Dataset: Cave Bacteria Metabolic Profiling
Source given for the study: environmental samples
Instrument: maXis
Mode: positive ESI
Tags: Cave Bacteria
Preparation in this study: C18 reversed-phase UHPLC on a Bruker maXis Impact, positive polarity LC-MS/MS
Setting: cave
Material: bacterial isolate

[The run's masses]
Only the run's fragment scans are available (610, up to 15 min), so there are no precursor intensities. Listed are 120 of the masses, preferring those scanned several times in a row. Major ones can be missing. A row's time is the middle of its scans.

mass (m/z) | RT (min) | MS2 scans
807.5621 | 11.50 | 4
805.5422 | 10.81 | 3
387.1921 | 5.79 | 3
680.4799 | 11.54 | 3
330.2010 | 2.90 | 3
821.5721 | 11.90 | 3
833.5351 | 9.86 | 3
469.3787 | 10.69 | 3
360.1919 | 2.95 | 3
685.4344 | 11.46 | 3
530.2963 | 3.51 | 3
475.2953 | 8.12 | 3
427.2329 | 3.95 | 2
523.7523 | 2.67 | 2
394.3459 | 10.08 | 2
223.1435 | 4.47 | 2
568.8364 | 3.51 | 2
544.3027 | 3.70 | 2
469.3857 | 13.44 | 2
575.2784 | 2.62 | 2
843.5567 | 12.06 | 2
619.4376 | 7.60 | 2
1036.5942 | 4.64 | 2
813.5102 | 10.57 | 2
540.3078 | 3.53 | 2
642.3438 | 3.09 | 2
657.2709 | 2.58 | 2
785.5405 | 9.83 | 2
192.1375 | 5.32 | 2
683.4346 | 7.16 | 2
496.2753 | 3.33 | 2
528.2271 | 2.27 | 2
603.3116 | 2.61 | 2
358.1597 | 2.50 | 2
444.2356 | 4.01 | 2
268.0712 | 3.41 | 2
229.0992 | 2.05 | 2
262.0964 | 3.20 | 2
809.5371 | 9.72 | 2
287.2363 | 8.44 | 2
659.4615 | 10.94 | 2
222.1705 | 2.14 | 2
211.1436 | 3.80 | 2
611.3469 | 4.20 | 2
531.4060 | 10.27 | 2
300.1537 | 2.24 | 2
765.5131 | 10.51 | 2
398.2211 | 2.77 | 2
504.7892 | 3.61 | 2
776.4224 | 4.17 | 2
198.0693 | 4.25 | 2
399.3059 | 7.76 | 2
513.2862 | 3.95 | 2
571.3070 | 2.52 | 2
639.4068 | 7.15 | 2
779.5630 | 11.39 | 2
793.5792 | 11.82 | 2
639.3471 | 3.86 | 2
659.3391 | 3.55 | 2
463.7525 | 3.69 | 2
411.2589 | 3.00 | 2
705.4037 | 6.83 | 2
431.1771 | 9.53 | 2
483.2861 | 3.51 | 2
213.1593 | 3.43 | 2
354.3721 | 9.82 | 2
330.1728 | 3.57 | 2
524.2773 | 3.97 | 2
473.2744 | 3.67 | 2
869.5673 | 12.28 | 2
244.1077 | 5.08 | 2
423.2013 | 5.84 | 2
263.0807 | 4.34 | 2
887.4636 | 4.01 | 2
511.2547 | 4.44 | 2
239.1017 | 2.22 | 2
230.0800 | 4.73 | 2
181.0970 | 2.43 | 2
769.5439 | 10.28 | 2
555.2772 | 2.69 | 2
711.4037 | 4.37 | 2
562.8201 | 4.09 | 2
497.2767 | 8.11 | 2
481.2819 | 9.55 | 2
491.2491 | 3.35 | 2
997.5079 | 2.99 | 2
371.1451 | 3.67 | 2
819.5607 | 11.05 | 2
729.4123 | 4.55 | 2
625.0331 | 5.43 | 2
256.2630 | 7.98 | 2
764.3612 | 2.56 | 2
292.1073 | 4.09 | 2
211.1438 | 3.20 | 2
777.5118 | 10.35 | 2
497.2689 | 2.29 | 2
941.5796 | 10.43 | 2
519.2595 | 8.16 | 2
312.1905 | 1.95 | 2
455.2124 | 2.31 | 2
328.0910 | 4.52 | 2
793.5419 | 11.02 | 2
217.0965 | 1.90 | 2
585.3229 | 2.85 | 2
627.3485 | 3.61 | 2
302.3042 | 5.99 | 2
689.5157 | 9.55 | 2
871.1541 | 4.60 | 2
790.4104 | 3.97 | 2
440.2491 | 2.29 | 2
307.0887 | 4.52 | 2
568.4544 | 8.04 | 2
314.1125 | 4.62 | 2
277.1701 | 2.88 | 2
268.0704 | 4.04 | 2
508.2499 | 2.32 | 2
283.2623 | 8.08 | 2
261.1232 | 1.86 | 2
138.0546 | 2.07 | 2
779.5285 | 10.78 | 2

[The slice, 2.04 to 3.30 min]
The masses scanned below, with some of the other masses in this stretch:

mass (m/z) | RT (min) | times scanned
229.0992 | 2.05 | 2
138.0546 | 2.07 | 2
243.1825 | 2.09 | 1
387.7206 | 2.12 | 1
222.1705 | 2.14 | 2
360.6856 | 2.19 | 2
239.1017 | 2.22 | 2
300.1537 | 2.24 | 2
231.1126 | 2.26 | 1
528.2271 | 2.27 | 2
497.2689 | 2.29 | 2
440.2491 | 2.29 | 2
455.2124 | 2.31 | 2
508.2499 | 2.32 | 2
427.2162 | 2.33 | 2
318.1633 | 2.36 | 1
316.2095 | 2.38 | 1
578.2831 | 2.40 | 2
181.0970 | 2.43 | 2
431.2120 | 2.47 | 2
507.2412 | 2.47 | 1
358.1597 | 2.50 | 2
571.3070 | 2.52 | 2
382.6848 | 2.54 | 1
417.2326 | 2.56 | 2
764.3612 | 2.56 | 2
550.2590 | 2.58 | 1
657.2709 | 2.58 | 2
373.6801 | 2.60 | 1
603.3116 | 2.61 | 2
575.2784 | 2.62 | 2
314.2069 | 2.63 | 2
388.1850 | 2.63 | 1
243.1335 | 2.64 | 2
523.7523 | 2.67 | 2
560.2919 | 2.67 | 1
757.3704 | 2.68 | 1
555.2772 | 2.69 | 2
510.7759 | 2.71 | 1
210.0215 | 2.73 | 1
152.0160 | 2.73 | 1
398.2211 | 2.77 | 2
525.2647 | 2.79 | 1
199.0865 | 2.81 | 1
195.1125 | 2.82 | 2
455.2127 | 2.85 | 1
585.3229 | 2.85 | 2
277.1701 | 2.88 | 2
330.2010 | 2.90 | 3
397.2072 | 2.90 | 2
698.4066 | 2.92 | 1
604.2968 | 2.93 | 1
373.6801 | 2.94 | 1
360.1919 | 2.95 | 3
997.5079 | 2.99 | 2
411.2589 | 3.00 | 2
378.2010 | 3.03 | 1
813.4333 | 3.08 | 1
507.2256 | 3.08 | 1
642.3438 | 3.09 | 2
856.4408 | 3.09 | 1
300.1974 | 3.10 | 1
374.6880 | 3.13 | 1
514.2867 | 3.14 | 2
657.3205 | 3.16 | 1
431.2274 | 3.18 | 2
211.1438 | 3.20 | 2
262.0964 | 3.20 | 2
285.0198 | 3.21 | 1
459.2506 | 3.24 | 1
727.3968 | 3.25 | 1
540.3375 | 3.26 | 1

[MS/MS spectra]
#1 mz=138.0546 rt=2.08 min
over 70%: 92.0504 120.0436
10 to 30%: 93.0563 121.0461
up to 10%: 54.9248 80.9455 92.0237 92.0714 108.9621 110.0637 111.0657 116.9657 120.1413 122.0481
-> Precursor loses H2O to 120.0436, CH2O2 to 92.0504. Formula candidates: C7H8NO2+, score 0.92. The first would be C7H7NO2 as [M+H]+. If C7H8NO2+: fragments: 120.0436 C7H6NO+, 92.0504 C6H6N+. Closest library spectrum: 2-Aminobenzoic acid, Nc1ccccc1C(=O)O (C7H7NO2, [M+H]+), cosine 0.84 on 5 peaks; too weak to name it.

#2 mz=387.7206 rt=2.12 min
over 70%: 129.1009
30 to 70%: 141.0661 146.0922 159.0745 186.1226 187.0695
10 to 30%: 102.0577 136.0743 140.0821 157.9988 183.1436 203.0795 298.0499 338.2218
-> Formula: undetermined. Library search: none.

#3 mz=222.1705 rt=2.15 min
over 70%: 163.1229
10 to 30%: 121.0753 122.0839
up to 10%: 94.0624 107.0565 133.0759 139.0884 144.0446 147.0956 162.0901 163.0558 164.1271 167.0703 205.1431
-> C11H20N5+; most likely C11H19N5 as [M+H]+. No structure assigned.
Peak formulas, by exact mass: 121.0753 = C7H9N2+; 163.1229 = C10H15N2+; 205.1431 = C11H17N4+

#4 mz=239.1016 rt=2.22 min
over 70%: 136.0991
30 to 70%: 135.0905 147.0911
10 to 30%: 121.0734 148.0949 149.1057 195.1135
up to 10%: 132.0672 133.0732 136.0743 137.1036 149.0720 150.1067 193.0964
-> C11H15N2O4+; most likely C11H14N2O4 as [M+H]+. No structure assigned.
Peak formulas, by exact mass: 132.0672 = C5H10NO3+; 135.0905 = C8H11N2+; 136.0743 = C8H10NO+; 147.0911 = C9H11N2+; 149.0720 = C8H9N2O+; 149.1057 = C9H13N2+; 193.0964 = C10H13N2O2+; 195.1135 = C10H15N2O2+

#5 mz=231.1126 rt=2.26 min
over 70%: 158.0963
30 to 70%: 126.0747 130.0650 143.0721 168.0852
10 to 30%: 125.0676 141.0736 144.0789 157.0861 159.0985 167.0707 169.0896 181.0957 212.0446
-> The ion is C13H15N2O2+. Some main peaks are unassigned, so the spectrum may be mixed.

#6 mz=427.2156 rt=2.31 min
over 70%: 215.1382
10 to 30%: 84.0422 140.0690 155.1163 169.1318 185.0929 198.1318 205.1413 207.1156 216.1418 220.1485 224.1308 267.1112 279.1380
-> Best ion formula, uncertain: C19H31N4O7+. This scan alone may not settle the call.
Peak formulas, by exact mass: 155.1163 = C8H15N2O+; 169.1318 = C9H17N2O+; 185.0929 = C8H13N2O3+; 207.1156 = C16H15+; 215.1382 = C10H19N2O3+

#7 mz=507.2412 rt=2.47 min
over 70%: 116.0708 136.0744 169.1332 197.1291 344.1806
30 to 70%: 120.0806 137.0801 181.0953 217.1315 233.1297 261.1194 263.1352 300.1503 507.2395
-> Fragments with one fitting formula: 116.0708 C5H10NO2+. Formula: undetermined. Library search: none.

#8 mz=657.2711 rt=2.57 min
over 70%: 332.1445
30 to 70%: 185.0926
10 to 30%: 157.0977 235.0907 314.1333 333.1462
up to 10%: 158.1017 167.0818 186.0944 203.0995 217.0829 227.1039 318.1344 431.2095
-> C27H41N6O13+; most likely C27H40N6O13 as [M+H]+. No structure assigned. Class: Peptidomimetics.
Peak formulas, by exact mass: 157.0977 = C7H13N2O2+; 167.0818 = C8H11N2O2+; 185.0926 = C8H13N2O3+; 235.0907 = C8H15N2O6+
Possible structures for C27H40N6O13 [M+H]+ (probability): CC(C)C(NC(=O)C(CC(=O)O)NC(=O)C1CCC(=O)N1)C(=O)N1CCCC1C(=O)NC(CO)C(=O)NC(CCC(=O)O)C(=O)O (in silico) (0.22); not listed (0.78)

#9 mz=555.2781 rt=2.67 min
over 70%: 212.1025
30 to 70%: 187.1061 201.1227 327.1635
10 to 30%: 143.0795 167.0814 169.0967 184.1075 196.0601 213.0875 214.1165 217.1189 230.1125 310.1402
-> C24H39N6O9+; most likely C24H38N6O9 as [M+H]+. No structure assigned. Class: Polypeptides.
Peak formulas, by exact mass: 167.0814 = C8H11N2O2+; 169.0967 = C8H13N2O2+; 184.1075 = C8H14N3O2+; 201.1227 = C9H17N2O3+; 212.1025 = C9H14N3O3+; 230.1125 = C9H16N3O4+; 310.1402 = C14H20N3O5+
Possible structures for C24H38N6O9 [M+H]+ (probability): CCC(C)C(NC(=O)C(N)CC(=O)O)C(=O)N1CCCC1C(=O)NC(CC(N)=O)C(=O)N1CCCC1C(=O)O (in silico) (0.07); CC(C)CC(NC(=O)C(N)CC(=O)O)C(=O)N1CCCC1C(=O)NC(CC(N)=O)C(=O)N1CCCC1C(=O)O (in silico) (0.03); not listed (0.90)

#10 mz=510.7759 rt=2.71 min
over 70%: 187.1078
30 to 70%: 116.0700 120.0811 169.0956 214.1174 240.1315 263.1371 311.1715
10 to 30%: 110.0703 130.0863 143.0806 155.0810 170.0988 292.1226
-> Fragments with one fitting formula: 116.0700 C5H10NO2+. Formula: undetermined. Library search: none.

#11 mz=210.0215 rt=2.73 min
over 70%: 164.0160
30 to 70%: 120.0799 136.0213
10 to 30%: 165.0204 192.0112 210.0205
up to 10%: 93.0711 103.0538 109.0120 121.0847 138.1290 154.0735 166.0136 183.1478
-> C9H8NO3S+; most likely C9H7NO3S as [M+H]+. No structure assigned.
Peak formulas, by exact mass: 103.0538 = C8H7+; 109.0120 = C6H5S+; 136.0213 = C7H6NS+; 164.0160 = C8H6NOS+; 192.0112 = C9H6NO2S+; 210.0205 = precursor
Possible structures for C9H7NO3S [M+H]+ (probability): 2-(2-oxo-1,3-benzothiazol-3-yl)acetic acid, O=C(O)Cn1c(=O)sc2ccccc21 (0.17); 2-(2-thiophen-2-yl-1,3-oxazol-4-yl)acetic acid, O=C(O)Cc1coc(-c2cccs2)n1 (0.09); not listed (0.74)

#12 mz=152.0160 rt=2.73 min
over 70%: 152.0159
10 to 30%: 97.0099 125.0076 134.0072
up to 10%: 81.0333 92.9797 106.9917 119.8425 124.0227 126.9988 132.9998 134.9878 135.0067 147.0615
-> C7H6NOS+; most likely C7H5NOS as [M+H]+. No structure assigned.

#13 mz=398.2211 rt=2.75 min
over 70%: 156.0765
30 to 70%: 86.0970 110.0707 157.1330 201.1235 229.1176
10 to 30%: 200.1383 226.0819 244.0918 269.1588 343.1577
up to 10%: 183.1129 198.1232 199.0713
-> Fragments with one fitting formula: 86.0970 C5H12N+. Formula: undetermined. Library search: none.

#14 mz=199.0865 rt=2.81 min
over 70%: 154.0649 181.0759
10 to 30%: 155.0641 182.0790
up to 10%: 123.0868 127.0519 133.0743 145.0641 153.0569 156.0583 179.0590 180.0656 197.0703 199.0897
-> C12H11N2O+; most likely C12H10N2O as [M+H]+. No structure assigned.
Peak formulas, by exact mass: 154.0649 = C11H8N+; 181.0759 = C12H9N2+
Possible structures for C12H10N2O [M+H]+ (probability): OCc1nccc2c1[nH]c1ccccc12 (0.19); 9H-pyrido[3,4-b]indol-3-ylmethanol, OCc1cc2c(cn1)[nH]c1ccccc12 (0.12); not listed (0.69)

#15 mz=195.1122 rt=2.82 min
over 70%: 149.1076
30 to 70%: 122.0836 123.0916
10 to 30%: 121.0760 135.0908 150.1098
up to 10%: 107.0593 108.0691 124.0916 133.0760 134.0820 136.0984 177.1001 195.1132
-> The ion is C10H15N2O2+. Class: Diazines.
Peak formulas, by exact mass: 107.0593 = C6H7N2+; 121.0760 = C7H9N2+; 123.0916 = C7H11N2+; 133.0760 = C8H9N2+; 135.0908 = C8H11N2+; 149.1076 = C9H13N2+; 195.1132 = precursor

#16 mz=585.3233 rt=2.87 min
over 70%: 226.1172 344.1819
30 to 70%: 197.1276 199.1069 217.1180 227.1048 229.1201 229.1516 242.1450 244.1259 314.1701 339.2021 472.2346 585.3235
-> C26H45N6O9+; most likely C26H44N6O9 as [M+H]+. No structure assigned. Class: Polypeptides.
Peak formulas, by exact mass: 197.1276 = C10H17N2O2+; 199.1069 = C9H15N2O3+; 242.1450 = C6H20N5O5+; 244.1259 = C5H18N5O6+; 472.2346 = C21H34N3O9+; 585.3235 = precursor

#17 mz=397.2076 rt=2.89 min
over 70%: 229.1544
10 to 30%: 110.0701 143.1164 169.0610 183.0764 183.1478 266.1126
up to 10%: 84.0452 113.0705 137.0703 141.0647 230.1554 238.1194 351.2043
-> C18H29N4O6+; most likely C18H28N4O6 as [M+H]+. No structure assigned. Class: Polypeptides.
Peak formulas, by exact mass: 84.0452 = C4H6NO+; 110.0701 = C5H8N3+; 113.0705 = C5H9N2O+; 137.0703 = C7H9N2O+; 141.0647 = C6H9N2O2+; 143.1164 = C7H15N2O+; 169.0610 = C7H9N2O3+; 183.0764 = C8H11N2O3+; 183.1478 = C10H19N2O+; 229.1544 = C11H21N2O3+; 238.1194 = C11H16N3O3+; 266.1126 = C12H16N3O4+; 351.2043 = C17H27N4O4+
Possible structures for C18H28N4O6 [M+H]+ (probability): CCC(C)C(NC(=O)C1CCCN1C(=O)CNC(=O)C1CCC(=O)N1)C(=O)O (in silico) (0.12); CC(C)CC(NC(=O)C1CCCN1C(=O)CNC(=O)C1CCC(=O)N1)C(=O)O (in silico) (0.06); not listed (0.82)

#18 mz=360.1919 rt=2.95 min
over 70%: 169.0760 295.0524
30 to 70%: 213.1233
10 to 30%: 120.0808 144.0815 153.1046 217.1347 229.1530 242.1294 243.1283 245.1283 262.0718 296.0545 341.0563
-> C19H26N3O4+; most likely C19H25N3O4 as [M+H]+. No structure assigned. Class: Polypeptides. This scan alone may not settle the call.
Peak formulas, by exact mass: 120.0808 = C8H10N+; 144.0815 = C10H10N+; 169.0760 = C11H9N2+; 213.1233 = C10H17N2O3+; 217.1347 = C13H17N2O+; 229.1530 = C11H21N2O3+; 242.1294 = C14H16N3O+; 245.1283 = C14H17N2O2+
Possible structures for C19H25N3O4 [M+H]+ (probability): Pro-Phe-Pro, O=C(NC(Cc1ccccc1)C(=O)N1CCCC1C(=O)O)C1CCCN1 (0.36); not listed (0.64)

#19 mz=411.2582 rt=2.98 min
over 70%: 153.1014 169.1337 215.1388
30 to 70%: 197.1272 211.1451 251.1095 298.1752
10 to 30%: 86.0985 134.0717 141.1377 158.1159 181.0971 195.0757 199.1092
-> C20H35N4O5+; most likely C20H34N4O5 as [M+H]+. No structure assigned. This scan alone may not settle the call.
Peak formulas, by exact mass: 134.0717 = C7H8N3+; 141.1377 = C8H17N2+; 153.1014 = C8H13N2O+; 169.1337 = C9H17N2O+; 181.0971 = C9H13N2O2+; 195.0757 = C9H11N2O3+; 197.1272 = C10H17N2O2+; 199.1092 = C9H15N2O3+; 211.1451 = C11H19N2O2+; 215.1388 = C10H19N2O3+; 298.1752 = C14H24N3O4+

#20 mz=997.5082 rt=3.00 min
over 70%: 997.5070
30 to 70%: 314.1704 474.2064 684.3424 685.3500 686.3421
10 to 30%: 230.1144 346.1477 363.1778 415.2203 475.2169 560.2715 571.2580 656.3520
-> Best ion formula, uncertain: C46H69N12O13+. This scan alone may not settle the call.

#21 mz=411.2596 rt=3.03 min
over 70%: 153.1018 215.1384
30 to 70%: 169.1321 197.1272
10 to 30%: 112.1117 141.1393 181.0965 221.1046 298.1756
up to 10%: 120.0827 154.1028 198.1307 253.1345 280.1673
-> C20H35N4O5+; most likely C20H34N4O5 as [M+H]+. No structure assigned.
Peak formulas, by exact mass: 112.1117 = C7H14N+; 120.0827 = C8H10N+; 141.1393 = C8H17N2+; 153.1018 = C8H13N2O+; 169.1321 = C9H17N2O+; 181.0965 = C9H13N2O2+; 197.1272 = C10H17N2O2+; 215.1384 = C10H19N2O3+; 221.1046 = C10H13N4O2+; 298.1756 = C14H24N3O4+

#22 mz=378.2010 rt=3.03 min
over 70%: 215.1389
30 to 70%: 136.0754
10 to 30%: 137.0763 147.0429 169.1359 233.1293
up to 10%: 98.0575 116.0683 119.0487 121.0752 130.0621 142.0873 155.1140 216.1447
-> C19H28N3O5+; most likely C19H27N3O5 as [M+H]+. No structure assigned. Class: Carboxylic acids and derivatives.
Peak formulas, by exact mass: 119.0487 = C8H7O+; 121.0752 = C7H9N2+; 130.0621 = C4H8N3O2+; 136.0754 = C8H10NO+; 142.0873 = C7H12NO2+; 215.1389 = C10H19N2O3+; 233.1293 = C13H17N2O2+
Possible structures for C19H27N3O5 [M+H]+ (probability): Tyr-Pro-Val, CC(C)C(NC(=O)C1CCCN1C(=O)C(N)Cc1ccc(O)cc1)C(=O)O (0.29); Tyr-Val-Pro, CC(C)C(NC(=O)C(N)Cc1ccc(O)cc1)C(=O)N1CCCC1C(=O)O (0.19); not listed (0.52)

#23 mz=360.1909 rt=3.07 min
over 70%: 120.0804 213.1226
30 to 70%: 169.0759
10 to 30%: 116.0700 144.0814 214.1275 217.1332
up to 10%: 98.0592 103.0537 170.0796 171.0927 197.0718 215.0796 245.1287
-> Likely Phe-Pro-Pro, NC(Cc1ccccc1)C(=O)N1CCCC1C(=O)N1CCCC1C(=O)O or a close isomer (C19H25N3O4, [M+H]+). Class: Polypeptides.
Peak formulas, by exact mass: 98.0592 = C5H8NO+; 103.0537 = C8H7+; 116.0700 = C5H10NO2+; 120.0804 = C8H10N+; 144.0814 = C10H10N+; 169.0759 = C11H9N2+; 171.0927 = C11H11N2+; 197.0718 = C12H9N2O+; 213.1226 = C10H17N2O3+; 215.0796 = C12H11N2O2+; 217.1332 = C13H17N2O+; 245.1287 = C14H17N2O2+

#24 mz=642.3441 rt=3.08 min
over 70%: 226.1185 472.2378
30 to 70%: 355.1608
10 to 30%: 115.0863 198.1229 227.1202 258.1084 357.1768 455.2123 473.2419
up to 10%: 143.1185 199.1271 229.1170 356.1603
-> C28H48N7O10+; most likely C28H47N7O10 as [M+H]+. No structure assigned. Class: Polypeptides.
Peak formulas, by exact mass: 115.0863 = C5H11N2O+; 143.1185 = C7H15N2O+; 198.1229 = C9H16N3O2+; 226.1185 = C10H16N3O3+; 356.1603 = C14H22N5O6+
Possible structures for C28H47N7O10 [M+H]+ (probability): CCC(C)C(NC(=O)CN)C(=O)N1CCCC1C(=O)NC(CCC(N)=O)C(=O)NC(CCC(=O)O)C(=O)NC(C(=O)O)C(C)C (in silico) (0.10); not listed (0.90)

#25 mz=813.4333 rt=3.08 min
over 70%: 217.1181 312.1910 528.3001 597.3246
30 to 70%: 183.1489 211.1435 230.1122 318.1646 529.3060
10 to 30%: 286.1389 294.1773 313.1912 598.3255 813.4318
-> C36H61N8O13+; most likely C36H60N8O13 as [M+H]+. No structure assigned.
Peak formulas, by exact mass: 183.1489 = C10H19N2O+; 294.1773 = C10H24N5O5+; 813.4318 = precursor

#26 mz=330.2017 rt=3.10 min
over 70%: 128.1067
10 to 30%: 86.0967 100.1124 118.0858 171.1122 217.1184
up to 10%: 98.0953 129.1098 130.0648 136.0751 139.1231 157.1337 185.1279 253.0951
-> C15H28N3O5+; most likely C15H27N3O5 as [M+H]+. No structure assigned. This scan alone may not settle the call.
Peak formulas, by exact mass: 86.0967 = C5H12N+; 98.0953 = C6H12N+; 100.1124 = C6H14N+; 118.0858 = C5H12NO2+; 128.1067 = C7H14NO+; 130.0648 = C9H8N+; 136.0751 = C8H10NO+; 139.1231 = C8H15N2+; 157.1337 = C8H17N2O+; 171.1122 = C8H15N2O2+; 185.1279 = C9H17N2O2+; 217.1184 = C9H17N2O4+

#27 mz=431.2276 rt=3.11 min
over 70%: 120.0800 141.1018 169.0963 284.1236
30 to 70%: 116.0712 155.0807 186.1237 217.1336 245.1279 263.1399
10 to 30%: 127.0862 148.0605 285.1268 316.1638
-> C22H31N4O5+; most likely C22H30N4O5 as [M+H]+. No structure assigned. Class: Polypeptides.
Peak formulas, by exact mass: 116.0712 = C5H10NO2+; 120.0800 = C8H10N+; 127.0862 = C6H11N2O+; 141.1018 = C7H13N2O+; 148.0605 = C5H10NO4+; 155.0807 = C7H11N2O2+; 169.0963 = C8H13N2O2+; 186.1237 = C8H16N3O2+; 217.1336 = C13H17N2O+; 245.1279 = C14H17N2O2+; 263.1399 = C14H19N2O3+; 284.1236 = C12H18N3O5+; 316.1638 = C17H22N3O3+
Possible structures for C22H30N4O5 [M+H]+ (probability): CC(N)C(=O)N1CCCC1C(=O)NC(Cc1ccccc1)C(=O)N1CCCC1C(=O)O (in silico) (0.12); not listed (0.88)

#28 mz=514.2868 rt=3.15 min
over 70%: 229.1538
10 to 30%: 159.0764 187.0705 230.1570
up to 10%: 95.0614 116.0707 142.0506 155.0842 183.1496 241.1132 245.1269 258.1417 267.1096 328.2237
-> The ion is C23H40N5O8+.
Peak formulas, by exact mass: 116.0707 = C5H10NO2+; 155.0842 = C12H11+; 159.0764 = C6H11N2O3+; 183.1496 = C10H19N2O+; 187.0705 = C7H11N2O4+; 229.1538 = C11H21N2O3+

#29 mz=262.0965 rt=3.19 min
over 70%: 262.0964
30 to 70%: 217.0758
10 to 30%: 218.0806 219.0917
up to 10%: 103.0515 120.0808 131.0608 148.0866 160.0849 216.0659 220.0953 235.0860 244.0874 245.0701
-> [M+H]+ of C16H11N3O; best candidate, uncertain: 10H-indolo[3,2-b]quinoline-11-carboxamide, NC(=O)c1c2ccccc2nc2c1[nH]c1ccccc12.
Peak formulas, by exact mass: 131.0608 = C8H7N2+; 217.0758 = C15H9N2+; 219.0917 = C15H11N2+; 235.0860 = C15H11N2O+; 244.0874 = C16H10N3+; 245.0701 = C16H9N2O+; 262.0964 = precursor
Possible structures for C16H11N3O [M+H]+ (probability): 10H-indolo[3,2-b]quinoline-11-carboxamide, NC(=O)c1c2ccccc2nc2c1[nH]c1ccccc12 (0.56); not listed (0.44)

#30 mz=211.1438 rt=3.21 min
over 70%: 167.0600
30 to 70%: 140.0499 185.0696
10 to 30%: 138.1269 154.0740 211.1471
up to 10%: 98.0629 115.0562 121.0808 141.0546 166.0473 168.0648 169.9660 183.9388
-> The ion is C11H19N2O2+. Some main peaks are unassigned, so the spectrum may be mixed.

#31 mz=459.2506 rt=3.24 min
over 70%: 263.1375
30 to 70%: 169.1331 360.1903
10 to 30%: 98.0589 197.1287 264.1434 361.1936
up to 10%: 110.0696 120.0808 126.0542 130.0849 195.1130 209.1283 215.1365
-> Formula candidates: C25H35N2O6+, score 0.08. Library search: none.

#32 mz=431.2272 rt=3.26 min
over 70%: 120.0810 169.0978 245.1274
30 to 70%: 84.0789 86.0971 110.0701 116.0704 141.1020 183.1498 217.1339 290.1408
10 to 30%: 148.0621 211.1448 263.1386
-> C22H31N4O5+; most likely C22H30N4O5 as [M+H]+. No structure assigned. This scan alone may not settle the call.
Peak formulas, by exact mass: 86.0971 = C5H12N+; 110.0701 = C5H8N3+; 116.0704 = C5H10NO2+; 120.0810 = C8H10N+; 141.1020 = C7H13N2O+; 148.0621 = C5H10NO4+; 169.0978 = C8H13N2O2+; 183.1498 = C10H19N2O+; 211.1448 = C11H19N2O2+; 217.1339 = C13H17N2O+; 263.1386 = C14H19N2O3+; 290.1408 = C16H20NO4+
Possible structures for C22H30N4O5 [M+H]+ (probability): CC(N)C(=O)N1CCCC1C(=O)NC(Cc1ccccc1)C(=O)N1CCCC1C(=O)O (in silico) (0.16); not listed (0.84)

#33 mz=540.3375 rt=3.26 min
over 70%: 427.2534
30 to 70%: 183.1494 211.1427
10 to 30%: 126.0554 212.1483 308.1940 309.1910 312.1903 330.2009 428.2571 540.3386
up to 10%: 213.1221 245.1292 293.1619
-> Best ion formula, uncertain: C26H46N5O7+.
Peak formulas, by exact mass: 126.0554 = C6H8NO2+; 183.1494 = C10H19N2O+; 245.1292 = C14H17N2O2+; 427.2534 = C20H35N4O6+; 540.3386 = precursor
Possible structures for C26H45N5O7 [M+H]+ (probability): CCC(C)C(N)C(=O)N1CCCC1C(=O)N1CCCC1C(=O)NC(C(=O)NC(C(=O)O)C(C)O)C(C)CC (in silico) (0.11); CCC(C)C(N)C(=O)N1CCCC1C(=O)N1CCCC1C(=O)NC(CC(C)C)C(=O)NC(C(=O)O)C(C)O (0.08); not listed (0.81)

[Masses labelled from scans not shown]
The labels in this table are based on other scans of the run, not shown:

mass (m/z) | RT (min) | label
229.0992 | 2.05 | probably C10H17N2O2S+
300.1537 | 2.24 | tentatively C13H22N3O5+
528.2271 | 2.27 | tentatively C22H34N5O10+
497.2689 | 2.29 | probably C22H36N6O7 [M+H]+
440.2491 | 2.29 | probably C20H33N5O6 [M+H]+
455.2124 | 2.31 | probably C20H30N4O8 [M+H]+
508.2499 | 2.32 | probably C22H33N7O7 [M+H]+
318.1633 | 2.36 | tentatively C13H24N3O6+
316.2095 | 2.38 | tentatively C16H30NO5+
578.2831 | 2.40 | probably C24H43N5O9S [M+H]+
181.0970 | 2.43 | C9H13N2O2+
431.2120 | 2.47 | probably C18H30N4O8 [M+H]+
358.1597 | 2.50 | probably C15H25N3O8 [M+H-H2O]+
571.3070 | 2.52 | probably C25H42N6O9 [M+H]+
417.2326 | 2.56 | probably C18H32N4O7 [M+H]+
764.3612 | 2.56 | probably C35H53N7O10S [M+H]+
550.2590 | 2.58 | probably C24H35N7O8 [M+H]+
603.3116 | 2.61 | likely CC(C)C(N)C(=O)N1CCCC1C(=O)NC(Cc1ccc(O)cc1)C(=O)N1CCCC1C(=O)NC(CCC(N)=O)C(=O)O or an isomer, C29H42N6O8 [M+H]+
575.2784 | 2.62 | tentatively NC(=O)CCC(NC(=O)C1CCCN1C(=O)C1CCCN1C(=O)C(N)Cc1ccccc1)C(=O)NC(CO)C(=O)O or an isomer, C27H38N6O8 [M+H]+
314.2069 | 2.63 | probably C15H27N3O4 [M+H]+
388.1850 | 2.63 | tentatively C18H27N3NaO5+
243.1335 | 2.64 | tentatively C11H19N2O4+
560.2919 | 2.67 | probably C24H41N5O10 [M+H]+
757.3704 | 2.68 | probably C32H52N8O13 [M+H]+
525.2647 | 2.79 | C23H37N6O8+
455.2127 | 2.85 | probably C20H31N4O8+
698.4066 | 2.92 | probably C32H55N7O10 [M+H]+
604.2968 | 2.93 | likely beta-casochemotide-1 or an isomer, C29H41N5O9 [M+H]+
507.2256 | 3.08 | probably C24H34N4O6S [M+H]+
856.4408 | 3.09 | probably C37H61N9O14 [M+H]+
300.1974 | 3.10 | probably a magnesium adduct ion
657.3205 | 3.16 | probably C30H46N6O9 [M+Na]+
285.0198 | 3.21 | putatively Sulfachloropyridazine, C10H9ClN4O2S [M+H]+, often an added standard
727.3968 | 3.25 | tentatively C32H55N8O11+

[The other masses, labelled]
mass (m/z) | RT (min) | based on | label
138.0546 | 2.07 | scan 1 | no label
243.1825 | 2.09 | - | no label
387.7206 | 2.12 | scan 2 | no label
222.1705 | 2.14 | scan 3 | probably C11H19N5 [M+H]+
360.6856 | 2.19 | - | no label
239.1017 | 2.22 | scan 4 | probably C11H14N2O4 [M+H]+
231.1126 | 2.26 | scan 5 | probably C13H15N2O2+ (the spectrum may be mixed)
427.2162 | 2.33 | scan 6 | tentatively C19H31N4O7+
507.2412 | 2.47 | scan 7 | no label
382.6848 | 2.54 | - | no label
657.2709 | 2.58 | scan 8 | probably C27H40N6O13 [M+H]+
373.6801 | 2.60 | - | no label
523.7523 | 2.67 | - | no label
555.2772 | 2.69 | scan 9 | probably C24H38N6O9 [M+H]+
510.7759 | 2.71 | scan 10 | no label
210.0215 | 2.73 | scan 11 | probably C9H7NO3S [M+H]+
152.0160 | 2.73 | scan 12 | probably C7H5NOS [M+H]+
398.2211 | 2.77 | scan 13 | no label
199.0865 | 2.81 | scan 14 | probably C12H10N2O [M+H]+
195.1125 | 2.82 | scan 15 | C10H15N2O2+
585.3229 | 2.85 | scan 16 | probably C26H44N6O9 [M+H]+
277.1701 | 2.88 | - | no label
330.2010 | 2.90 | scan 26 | probably C15H27N3O5 [M+H]+
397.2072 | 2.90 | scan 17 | probably C18H28N4O6 [M+H]+
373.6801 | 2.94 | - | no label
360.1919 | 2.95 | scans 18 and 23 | likely Phe-Pro-Pro or an isomer, C19H25N3O4 [M+H]+
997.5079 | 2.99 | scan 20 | tentatively C46H69N12O13+
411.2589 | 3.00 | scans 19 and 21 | probably C20H34N4O5 [M+H]+
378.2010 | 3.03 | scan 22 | probably C19H27N3O5 [M+H]+
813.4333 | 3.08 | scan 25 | probably C36H60N8O13 [M+H]+
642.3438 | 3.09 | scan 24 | probably C28H47N7O10 [M+H]+
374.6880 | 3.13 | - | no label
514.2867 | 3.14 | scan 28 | C23H40N5O8+
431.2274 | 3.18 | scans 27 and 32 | probably C22H30N4O5 [M+H]+
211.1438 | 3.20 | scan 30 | probably C11H19N2O2+ (the spectrum may be mixed)
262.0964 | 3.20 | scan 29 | tentatively 10H-indolo[3,2-b]quinoline-11-carboxamide, C16H11N3O [M+H]+
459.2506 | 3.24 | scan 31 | no label
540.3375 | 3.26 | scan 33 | tentatively C26H46N5O7+